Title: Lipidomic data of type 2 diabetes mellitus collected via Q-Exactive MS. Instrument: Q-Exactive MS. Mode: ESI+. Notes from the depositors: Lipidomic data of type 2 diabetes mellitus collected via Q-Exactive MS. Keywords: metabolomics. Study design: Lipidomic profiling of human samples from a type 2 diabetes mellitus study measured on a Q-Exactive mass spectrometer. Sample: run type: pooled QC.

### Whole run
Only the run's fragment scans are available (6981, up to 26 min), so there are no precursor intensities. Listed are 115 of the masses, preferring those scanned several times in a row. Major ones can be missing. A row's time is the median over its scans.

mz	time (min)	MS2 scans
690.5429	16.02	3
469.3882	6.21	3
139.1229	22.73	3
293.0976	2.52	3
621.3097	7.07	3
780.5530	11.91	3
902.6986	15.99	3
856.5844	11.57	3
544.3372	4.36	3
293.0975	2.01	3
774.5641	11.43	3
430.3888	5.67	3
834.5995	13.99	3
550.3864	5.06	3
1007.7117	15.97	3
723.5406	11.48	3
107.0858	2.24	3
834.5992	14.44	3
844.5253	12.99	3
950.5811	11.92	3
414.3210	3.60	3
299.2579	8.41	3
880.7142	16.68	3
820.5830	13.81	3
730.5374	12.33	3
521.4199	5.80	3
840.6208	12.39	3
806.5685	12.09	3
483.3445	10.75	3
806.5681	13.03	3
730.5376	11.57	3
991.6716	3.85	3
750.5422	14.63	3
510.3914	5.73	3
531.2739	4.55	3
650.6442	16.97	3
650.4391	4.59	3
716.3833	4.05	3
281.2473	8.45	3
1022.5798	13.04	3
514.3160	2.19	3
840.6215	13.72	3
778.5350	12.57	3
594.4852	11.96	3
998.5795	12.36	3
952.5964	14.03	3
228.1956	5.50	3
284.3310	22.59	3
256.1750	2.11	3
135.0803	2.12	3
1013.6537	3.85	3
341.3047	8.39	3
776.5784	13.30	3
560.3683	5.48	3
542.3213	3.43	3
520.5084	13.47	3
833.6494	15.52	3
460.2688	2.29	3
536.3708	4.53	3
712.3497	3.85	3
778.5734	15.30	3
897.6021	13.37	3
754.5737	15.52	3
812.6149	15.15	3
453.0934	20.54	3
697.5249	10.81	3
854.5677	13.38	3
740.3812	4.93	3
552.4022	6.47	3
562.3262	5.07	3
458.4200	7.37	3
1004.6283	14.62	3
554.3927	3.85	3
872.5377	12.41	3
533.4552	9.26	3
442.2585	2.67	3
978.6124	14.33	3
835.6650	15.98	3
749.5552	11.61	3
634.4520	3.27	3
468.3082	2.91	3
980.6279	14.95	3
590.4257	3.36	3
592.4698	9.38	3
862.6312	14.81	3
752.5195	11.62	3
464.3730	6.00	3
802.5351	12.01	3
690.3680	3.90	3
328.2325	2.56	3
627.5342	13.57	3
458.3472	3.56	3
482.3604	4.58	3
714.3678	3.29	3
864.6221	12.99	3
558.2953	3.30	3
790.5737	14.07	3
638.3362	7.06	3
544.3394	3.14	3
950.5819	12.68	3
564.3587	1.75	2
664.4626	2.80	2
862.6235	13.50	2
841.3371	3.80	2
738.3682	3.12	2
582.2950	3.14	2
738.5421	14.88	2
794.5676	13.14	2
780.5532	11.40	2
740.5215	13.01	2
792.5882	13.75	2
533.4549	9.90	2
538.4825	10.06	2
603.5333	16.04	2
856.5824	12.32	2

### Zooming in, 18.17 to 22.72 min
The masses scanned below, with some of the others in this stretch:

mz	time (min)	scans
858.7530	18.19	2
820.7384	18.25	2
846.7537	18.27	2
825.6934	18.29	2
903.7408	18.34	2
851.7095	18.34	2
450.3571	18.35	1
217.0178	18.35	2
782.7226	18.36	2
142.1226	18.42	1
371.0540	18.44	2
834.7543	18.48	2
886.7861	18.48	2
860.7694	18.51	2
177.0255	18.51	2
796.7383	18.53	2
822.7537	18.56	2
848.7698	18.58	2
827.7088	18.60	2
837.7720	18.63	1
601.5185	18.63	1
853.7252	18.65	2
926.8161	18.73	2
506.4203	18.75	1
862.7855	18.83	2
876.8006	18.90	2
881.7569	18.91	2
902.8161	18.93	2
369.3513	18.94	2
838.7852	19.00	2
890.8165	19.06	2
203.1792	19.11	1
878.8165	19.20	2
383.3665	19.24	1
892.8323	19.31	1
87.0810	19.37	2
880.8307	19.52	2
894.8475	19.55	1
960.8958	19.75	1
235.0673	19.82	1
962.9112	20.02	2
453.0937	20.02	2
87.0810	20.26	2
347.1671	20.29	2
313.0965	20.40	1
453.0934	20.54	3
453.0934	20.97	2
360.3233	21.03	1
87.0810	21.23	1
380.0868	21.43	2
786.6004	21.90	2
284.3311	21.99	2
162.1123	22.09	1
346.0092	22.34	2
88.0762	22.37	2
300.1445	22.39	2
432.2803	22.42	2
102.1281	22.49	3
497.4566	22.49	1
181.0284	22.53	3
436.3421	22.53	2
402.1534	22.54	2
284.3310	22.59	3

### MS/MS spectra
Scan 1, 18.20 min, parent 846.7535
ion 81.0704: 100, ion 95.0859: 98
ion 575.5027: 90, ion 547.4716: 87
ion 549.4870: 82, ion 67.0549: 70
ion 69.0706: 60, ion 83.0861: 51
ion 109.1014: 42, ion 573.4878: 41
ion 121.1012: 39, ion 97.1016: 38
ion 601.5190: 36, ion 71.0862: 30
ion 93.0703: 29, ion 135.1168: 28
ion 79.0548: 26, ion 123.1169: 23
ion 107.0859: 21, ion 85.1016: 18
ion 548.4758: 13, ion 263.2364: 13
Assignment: Level 3: TG 50:3 | C53H96O6 | [M+NH4]+.
Fragment ions: 67.0549 C5H7+; 69.0706 C5H9+; 71.0862 C5H11+; 79.0548 C6H7+; 81.0704 C6H9+; 83.0861 C6H11+; 85.1016 C6H13+; 93.0703 C7H9+; 95.0859 C7H11+; 97.1016 C7H13+; 107.0859 C8H11+; 109.1014 C8H13+; 121.1012 C9H13+; 123.1169 C9H15+; 135.1168 C10H15+; 547.4716 C35H63O4+; 573.4878 C37H65O4+; 575.5027 C37H67O4+; 601.5190 C39H69O4+

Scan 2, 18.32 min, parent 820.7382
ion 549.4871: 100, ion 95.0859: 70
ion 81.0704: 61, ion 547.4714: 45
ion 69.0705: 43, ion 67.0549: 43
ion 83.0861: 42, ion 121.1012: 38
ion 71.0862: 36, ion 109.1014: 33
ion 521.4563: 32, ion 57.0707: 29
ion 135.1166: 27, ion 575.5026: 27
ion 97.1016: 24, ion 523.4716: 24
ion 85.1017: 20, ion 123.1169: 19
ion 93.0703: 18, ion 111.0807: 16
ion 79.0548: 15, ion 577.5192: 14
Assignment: Level 3: TG 48:2 | C51H94O6 | [M+NH4]+.
Fragment ions: 57.0707 C4H9+; 67.0549 C5H7+; 69.0705 C5H9+; 71.0862 C5H11+; 79.0548 C6H7+; 81.0704 C6H9+; 83.0861 C6H11+; 85.1017 C6H13+; 93.0703 C7H9+; 95.0859 C7H11+; 97.1016 C7H13+; 109.1014 C8H13+; 111.0807 C7H11O+; 121.1012 C9H13+; 123.1169 C9H15+; 135.1166 C10H15+; 521.4563 C33H61O4+; 523.4716 C33H63O4+; 577.5192 C37H69O4+

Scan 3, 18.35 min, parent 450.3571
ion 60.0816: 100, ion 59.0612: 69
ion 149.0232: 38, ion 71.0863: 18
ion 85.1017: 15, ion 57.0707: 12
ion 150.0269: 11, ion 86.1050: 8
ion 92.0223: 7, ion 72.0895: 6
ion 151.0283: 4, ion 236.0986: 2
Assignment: Best ion formula, uncertain: C27H48NO4+. This ion alone may not settle the call.
Fragment ions: 57.0707 C4H9+; 71.0863 C5H11+; 85.1017 C6H13+; 149.0232 C8H5O3+

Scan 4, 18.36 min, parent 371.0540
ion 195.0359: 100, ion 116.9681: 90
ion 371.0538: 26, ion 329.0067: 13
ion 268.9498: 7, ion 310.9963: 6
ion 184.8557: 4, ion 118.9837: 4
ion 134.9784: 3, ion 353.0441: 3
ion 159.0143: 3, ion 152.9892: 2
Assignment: Reads as metal adduct ion.

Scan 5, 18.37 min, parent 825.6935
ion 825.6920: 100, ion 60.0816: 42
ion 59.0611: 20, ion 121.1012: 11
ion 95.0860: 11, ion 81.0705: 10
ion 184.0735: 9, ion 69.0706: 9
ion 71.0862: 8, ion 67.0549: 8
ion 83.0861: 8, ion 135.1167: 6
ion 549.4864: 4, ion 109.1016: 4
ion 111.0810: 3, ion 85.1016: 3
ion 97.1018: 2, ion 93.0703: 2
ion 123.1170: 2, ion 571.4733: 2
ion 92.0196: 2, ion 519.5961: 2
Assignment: Comes out with scan 2, and the two masses fit one molecule, C51H94O6, as [M+NH4]+ there and [M+Na]+ here. The ion is then C51H94NaO6+.
Fragment ions: 67.0549 C5H7+; 69.0706 C5H9+; 71.0862 C5H11+; 81.0705 C6H9+; 83.0861 C6H11+; 85.1016 C6H13+; 93.0703 C7H9+; 95.0860 C7H11+; 97.1018 C7H13+; 109.1016 C8H13+; 111.0810 C7H11O+; 121.1012 C9H13+; 123.1170 C9H15+; 135.1167 C10H15+; 549.4864 C33H66NaO4+; 571.4733 C37H63O4+; 825.6920 C51H94NaO6+ (precursor)

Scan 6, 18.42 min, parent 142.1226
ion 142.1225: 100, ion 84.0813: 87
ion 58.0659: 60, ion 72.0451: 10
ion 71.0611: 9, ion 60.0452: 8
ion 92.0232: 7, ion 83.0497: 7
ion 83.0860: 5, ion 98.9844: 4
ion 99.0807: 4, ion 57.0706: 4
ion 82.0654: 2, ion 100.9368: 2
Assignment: Likely formula C8H15NO ([M+H]+, ion C8H16NO+).
Fragment ions: 57.0706 C4H9+; 58.0659 C3H8N+; 60.0452 C2H6NO+; 72.0451 C3H6NO+; 83.0497 C5H7O+; 83.0860 C6H11+; 84.0813 C5H10N+; 99.0807 C6H11O+; 142.1225 C8H16NO+ (precursor)

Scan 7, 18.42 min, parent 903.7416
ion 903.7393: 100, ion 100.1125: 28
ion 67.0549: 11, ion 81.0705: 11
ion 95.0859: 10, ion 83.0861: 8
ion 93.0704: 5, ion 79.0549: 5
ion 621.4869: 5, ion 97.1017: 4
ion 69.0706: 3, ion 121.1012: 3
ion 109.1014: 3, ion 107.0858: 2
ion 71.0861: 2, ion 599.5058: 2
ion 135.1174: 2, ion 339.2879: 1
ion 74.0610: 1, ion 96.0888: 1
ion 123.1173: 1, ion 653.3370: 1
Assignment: Low-mass fragments fit 135.1174 C10H15+, 121.1012 C9H13+, 109.1014 C8H13+, 107.0858 C8H11+, 100.1125 C6H14N+, 97.1017 C7H13+, 95.0859 C7H11+, 93.0704 C7H9+, 83.0861 C6H11+, 81.0705 C6H9+, 79.0549 C6H7+, 71.0861 C5H11+, 67.0549 C5H7+. Formula: undetermined. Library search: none.

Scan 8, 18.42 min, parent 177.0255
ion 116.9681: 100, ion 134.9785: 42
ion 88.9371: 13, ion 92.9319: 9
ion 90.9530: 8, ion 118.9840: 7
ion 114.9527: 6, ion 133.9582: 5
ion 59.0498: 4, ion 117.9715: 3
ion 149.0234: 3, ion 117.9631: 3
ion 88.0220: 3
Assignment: Reads as inorganic or metal-containing ion.

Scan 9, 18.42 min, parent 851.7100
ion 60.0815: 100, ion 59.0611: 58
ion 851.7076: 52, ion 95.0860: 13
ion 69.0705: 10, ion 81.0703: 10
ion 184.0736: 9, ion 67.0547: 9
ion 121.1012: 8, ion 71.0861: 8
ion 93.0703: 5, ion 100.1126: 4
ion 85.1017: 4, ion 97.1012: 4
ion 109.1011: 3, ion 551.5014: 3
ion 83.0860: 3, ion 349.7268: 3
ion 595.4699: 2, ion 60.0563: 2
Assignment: This mass peaks at the same time as that of scan 1, and together they fit one molecule, C53H96O6, as [M+NH4]+ there and [M+Na]+ here. The ion is then C53H96NaO6+.

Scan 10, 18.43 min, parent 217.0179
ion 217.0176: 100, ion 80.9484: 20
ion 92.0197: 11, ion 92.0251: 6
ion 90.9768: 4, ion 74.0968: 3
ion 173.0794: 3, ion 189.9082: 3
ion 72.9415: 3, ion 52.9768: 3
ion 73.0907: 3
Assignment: Reads as inorganic or metal-containing ion. This scan alone may not settle the call.

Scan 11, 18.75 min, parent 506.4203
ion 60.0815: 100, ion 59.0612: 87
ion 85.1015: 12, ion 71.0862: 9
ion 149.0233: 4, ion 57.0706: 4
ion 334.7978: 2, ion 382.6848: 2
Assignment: Best ion formula, uncertain: C31H56NO4+. The call may need more than this one scan.
Fragment ions: 71.0862 C5H11+; 85.1015 C6H13+

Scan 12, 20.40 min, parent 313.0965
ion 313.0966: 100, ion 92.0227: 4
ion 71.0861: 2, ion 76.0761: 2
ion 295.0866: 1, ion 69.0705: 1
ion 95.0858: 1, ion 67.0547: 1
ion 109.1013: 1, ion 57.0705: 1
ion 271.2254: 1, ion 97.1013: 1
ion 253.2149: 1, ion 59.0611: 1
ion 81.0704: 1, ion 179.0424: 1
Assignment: Neutral losses: H2O to 295.0866. Low-mass fragments fit 109.1013 C8H13+, 97.1013 C7H13+, 95.0858 C7H11+, 81.0704 C6H9+, 76.0761 C3H10NO+, 71.0861 C5H11+, 69.0705 C5H9+, 67.0547 C5H7+, 57.0705 C4H9+. Formula: undetermined. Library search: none.

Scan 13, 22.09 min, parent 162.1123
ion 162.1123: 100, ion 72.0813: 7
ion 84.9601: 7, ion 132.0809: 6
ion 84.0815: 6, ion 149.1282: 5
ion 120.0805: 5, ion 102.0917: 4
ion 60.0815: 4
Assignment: Composition C7H16NO3+; not identified further.

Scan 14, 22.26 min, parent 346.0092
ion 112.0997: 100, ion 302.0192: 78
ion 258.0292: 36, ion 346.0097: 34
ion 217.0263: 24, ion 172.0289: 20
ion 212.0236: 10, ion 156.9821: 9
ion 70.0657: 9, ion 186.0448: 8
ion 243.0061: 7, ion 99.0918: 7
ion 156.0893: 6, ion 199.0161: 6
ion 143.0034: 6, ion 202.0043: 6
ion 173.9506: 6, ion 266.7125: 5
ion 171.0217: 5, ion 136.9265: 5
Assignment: Low-mass fragments fit 99.0918 C5H11N2+, 70.0657 C4H8N+. Formula: undetermined. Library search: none.

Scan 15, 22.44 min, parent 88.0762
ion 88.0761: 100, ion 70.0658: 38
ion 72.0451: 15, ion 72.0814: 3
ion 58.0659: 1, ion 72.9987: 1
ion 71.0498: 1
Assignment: Likely formula C4H9NO ([M+H]+, ion C4H10NO+).
Fragment ions: 70.0658 C4H8N+; 72.0451 C3H6NO+; 88.0761 C4H10NO+ (precursor)

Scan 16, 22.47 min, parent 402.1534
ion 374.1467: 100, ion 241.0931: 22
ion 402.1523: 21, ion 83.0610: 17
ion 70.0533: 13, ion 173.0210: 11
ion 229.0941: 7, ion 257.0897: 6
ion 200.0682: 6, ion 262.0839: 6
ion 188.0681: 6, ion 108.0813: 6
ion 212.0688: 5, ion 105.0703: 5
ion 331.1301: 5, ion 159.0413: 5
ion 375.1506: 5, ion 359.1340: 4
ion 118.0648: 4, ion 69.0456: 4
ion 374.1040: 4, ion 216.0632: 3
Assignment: Low-mass fragments fit 108.0813 C7H10N+, 105.0703 C8H9+, 83.0610 C4H7N2+. Formula: undetermined. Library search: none.

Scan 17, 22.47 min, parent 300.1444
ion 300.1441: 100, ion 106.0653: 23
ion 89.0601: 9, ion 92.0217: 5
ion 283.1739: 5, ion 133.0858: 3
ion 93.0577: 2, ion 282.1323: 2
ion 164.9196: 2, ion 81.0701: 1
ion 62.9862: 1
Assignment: Ranked ion formulas (unconfirmed): C14H22NO6+, score 0.71. Top candidate: [M+H]+ of C14H21NO6. If C14H22NO6+: assigned product ions: 133.0858 C6H13O3+, 106.0653 C7H8N+, 89.0601 C4H9O2+, 81.0701 C6H9+. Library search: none.

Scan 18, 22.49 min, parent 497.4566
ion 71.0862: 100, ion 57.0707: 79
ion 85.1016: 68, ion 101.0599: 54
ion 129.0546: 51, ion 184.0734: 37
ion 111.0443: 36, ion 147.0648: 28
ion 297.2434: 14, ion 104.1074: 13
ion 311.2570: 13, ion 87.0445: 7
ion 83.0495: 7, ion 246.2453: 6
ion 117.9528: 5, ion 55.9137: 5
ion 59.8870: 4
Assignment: Low-mass fragments fit 129.0546 C6H9O3+, 111.0443 C6H7O2+, 104.1074 C5H14NO+, 101.0599 C5H9O2+, 87.0445 C4H7O2+, 85.1016 C6H13+, 83.0495 C5H7O+, 71.0862 C5H11+. Formula: undetermined. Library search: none.

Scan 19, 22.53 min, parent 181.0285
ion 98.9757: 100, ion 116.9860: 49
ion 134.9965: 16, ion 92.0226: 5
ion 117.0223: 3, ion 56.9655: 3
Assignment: Reads as inorganic or metal-containing ion.

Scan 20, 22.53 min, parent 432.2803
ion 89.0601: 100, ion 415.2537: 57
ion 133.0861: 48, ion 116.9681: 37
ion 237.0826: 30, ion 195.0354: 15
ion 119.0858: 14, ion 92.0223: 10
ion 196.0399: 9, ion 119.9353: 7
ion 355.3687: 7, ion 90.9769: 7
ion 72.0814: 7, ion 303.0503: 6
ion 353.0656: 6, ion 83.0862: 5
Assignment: [M+NH4]+ of C18H38O10; best candidate, uncertain: Nonaethylene glycol, OCCOCCOCCOCCOCCOCCOCCOCCOCCO.
Fragment ions: 83.0862 C6H11+; 89.0601 C4H9O2+; 119.0858 C9H11+; 133.0861 C6H13O3+; 415.2537 C18H39O10+
Structure candidates for C18H38O10 [M+NH4]+, most likely first: Nonaethylene glycol, OCCOCCOCCOCCOCCOCCOCCOCCOCCO (0.55); not listed (0.45)

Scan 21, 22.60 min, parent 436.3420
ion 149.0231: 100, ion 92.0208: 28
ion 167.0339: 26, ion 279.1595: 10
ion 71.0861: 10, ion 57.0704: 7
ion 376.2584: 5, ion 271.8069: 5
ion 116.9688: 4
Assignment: Likely formula C26H42O4 ([M+NH4]+, ion C26H46NO4+). Class: Benzene and substituted derivatives.
Fragment ions: 57.0704 C4H9+; 71.0861 C5H11+; 149.0231 C8H5O3+; 167.0339 C8H7O4+; 279.1595 C16H23O4+
Structure candidates for C26H42O4 [M+NH4]+, most likely first: Dinonyl phthalate, CCCCCCCCCOC(=O)c1ccccc1C(=O)OCCCCCCCCC (0.11); Octyl decyl phthalate, CCCCCCCCCCOC(=O)c1ccccc1C(=O)OCCCCCCCC (0.05); 1-O-heptyl 2-O-undecyl benzene-1,2-dicarboxylate, CCCCCCCCCCCOC(=O)c1ccccc1C(=O)OCCCCCCC (0.04); bis(2-ethylheptyl) benzene-1,2-dicarboxylate, CCCCCC(CC)COC(=O)c1ccccc1C(=O)OCC(CC)CCCCC (0.03); not listed (0.77)

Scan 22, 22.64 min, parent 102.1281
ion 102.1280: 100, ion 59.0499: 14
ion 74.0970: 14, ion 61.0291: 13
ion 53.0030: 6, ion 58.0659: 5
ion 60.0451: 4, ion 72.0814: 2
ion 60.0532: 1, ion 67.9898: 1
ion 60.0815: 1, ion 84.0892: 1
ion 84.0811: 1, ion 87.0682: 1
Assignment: Best ion formula, uncertain: C6H16N+.

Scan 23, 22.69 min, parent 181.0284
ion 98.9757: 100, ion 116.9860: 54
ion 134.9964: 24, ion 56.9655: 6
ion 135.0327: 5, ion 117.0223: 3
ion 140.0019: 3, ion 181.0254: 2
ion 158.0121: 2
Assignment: Reads as inorganic or metal-containing ion.

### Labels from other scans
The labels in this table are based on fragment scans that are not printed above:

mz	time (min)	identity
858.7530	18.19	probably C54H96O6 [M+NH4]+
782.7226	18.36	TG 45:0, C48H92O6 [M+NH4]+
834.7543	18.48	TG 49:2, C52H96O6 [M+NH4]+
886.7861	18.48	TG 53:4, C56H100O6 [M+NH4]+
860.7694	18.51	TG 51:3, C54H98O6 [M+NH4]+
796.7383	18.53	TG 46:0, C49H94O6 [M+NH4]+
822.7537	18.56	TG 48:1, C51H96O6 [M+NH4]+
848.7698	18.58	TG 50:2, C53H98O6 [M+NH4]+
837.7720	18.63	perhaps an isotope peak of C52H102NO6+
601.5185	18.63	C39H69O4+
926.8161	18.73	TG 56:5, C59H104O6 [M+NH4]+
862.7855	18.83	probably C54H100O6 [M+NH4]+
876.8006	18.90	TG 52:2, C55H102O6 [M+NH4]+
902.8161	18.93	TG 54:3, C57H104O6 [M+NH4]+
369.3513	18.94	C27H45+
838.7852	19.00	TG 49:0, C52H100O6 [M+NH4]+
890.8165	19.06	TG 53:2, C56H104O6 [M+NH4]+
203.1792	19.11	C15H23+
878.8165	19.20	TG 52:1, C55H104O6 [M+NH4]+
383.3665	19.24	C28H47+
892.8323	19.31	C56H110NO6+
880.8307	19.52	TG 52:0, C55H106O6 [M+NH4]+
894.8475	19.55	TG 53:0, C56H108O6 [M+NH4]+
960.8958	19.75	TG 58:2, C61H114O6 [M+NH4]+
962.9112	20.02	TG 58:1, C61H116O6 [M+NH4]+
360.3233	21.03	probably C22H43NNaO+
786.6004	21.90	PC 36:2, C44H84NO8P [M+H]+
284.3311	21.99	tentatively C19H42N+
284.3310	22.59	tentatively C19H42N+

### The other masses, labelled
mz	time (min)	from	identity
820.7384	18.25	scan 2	TG 48:2, C51H94O6 [M+NH4]+
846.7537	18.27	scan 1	TG 50:3, C53H96O6 [M+NH4]+
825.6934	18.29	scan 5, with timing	probably [M+Na]+ of the molecule that gives 820.7384 (TG 48:2)
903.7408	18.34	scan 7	unknown
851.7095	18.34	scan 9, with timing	probably [M+Na]+ of the molecule that gives 846.7537 (TG 50:3)
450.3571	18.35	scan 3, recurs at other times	tentatively C27H48NO4+ (perhaps background, or a peak's tail)
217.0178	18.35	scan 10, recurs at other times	probably an inorganic or metal-containing ion (perhaps background, or a peak's tail)
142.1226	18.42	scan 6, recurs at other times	probably C8H15NO [M+H]+ (perhaps background, or a peak's tail)
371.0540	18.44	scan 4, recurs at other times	probably a metal adduct ion (perhaps background, or a peak's tail)
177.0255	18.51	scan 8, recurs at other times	probably an inorganic or metal-containing ion (perhaps background, or a peak's tail)
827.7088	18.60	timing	probably [M+Na]+ of the molecule that gives 822.7537 (TG 48:1)
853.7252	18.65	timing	probably [M+Na]+ of the molecule that gives 848.7698 (TG 50:2)
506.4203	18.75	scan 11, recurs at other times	tentatively C31H56NO4+ (perhaps background, or a peak's tail)
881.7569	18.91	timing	probably [M+Na]+ of the molecule that gives 876.8006 (TG 52:2)
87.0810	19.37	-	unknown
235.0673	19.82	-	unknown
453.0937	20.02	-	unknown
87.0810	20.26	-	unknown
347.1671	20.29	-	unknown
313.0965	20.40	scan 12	unknown
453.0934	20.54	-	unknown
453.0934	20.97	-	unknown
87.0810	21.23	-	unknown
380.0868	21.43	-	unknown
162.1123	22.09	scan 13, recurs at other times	probably C7H16NO3+ (perhaps background, or a peak's tail)
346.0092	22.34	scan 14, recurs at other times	unknown (perhaps background, or a peak's tail)
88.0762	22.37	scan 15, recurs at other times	probably C4H9NO [M+H]+ (perhaps background, or a peak's tail)
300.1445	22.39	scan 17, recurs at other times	unknown (perhaps background, or a peak's tail)
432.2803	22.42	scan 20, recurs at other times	tentatively Nonaethylene glycol, C18H38O10 [M+NH4]+, usually a lab contaminant (perhaps background, or a peak's tail)
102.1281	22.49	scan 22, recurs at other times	tentatively C6H16N+ (perhaps background, or a peak's tail)
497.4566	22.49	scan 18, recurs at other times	unknown (perhaps background, or a peak's tail)
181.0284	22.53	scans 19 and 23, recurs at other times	probably an inorganic or metal-containing ion (perhaps background, or a peak's tail)
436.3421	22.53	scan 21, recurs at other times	probably C26H42O4 [M+NH4]+ (perhaps background, or a peak's tail)
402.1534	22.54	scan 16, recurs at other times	unknown (perhaps background, or a peak's tail)

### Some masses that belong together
- At 18.25 min, 2 masses probably come from one molecule, TG 48:2 (C51H94O6): 820.7384 [M+NH4]+ and 825.6934 [M+Na]+.
- At 18.27 min, 2 masses probably come from one molecule, TG 50:3 (C53H96O6): 846.7537 [M+NH4]+ and 851.7095 [M+Na]+.
- At 18.56 min, 2 masses probably come from one molecule, TG 48:1 (C51H96O6): 822.7537 [M+NH4]+ and 827.7088 [M+Na]+.
- At 18.58 min, 2 masses probably come from one molecule, TG 50:2 (C53H98O6): 848.7698 [M+NH4]+ and 853.7252 [M+Na]+.
- At 18.90 min, 2 masses probably come from one molecule, TG 52:2 (C55H102O6): 876.8006 [M+NH4]+ and 881.7569 [M+Na]+.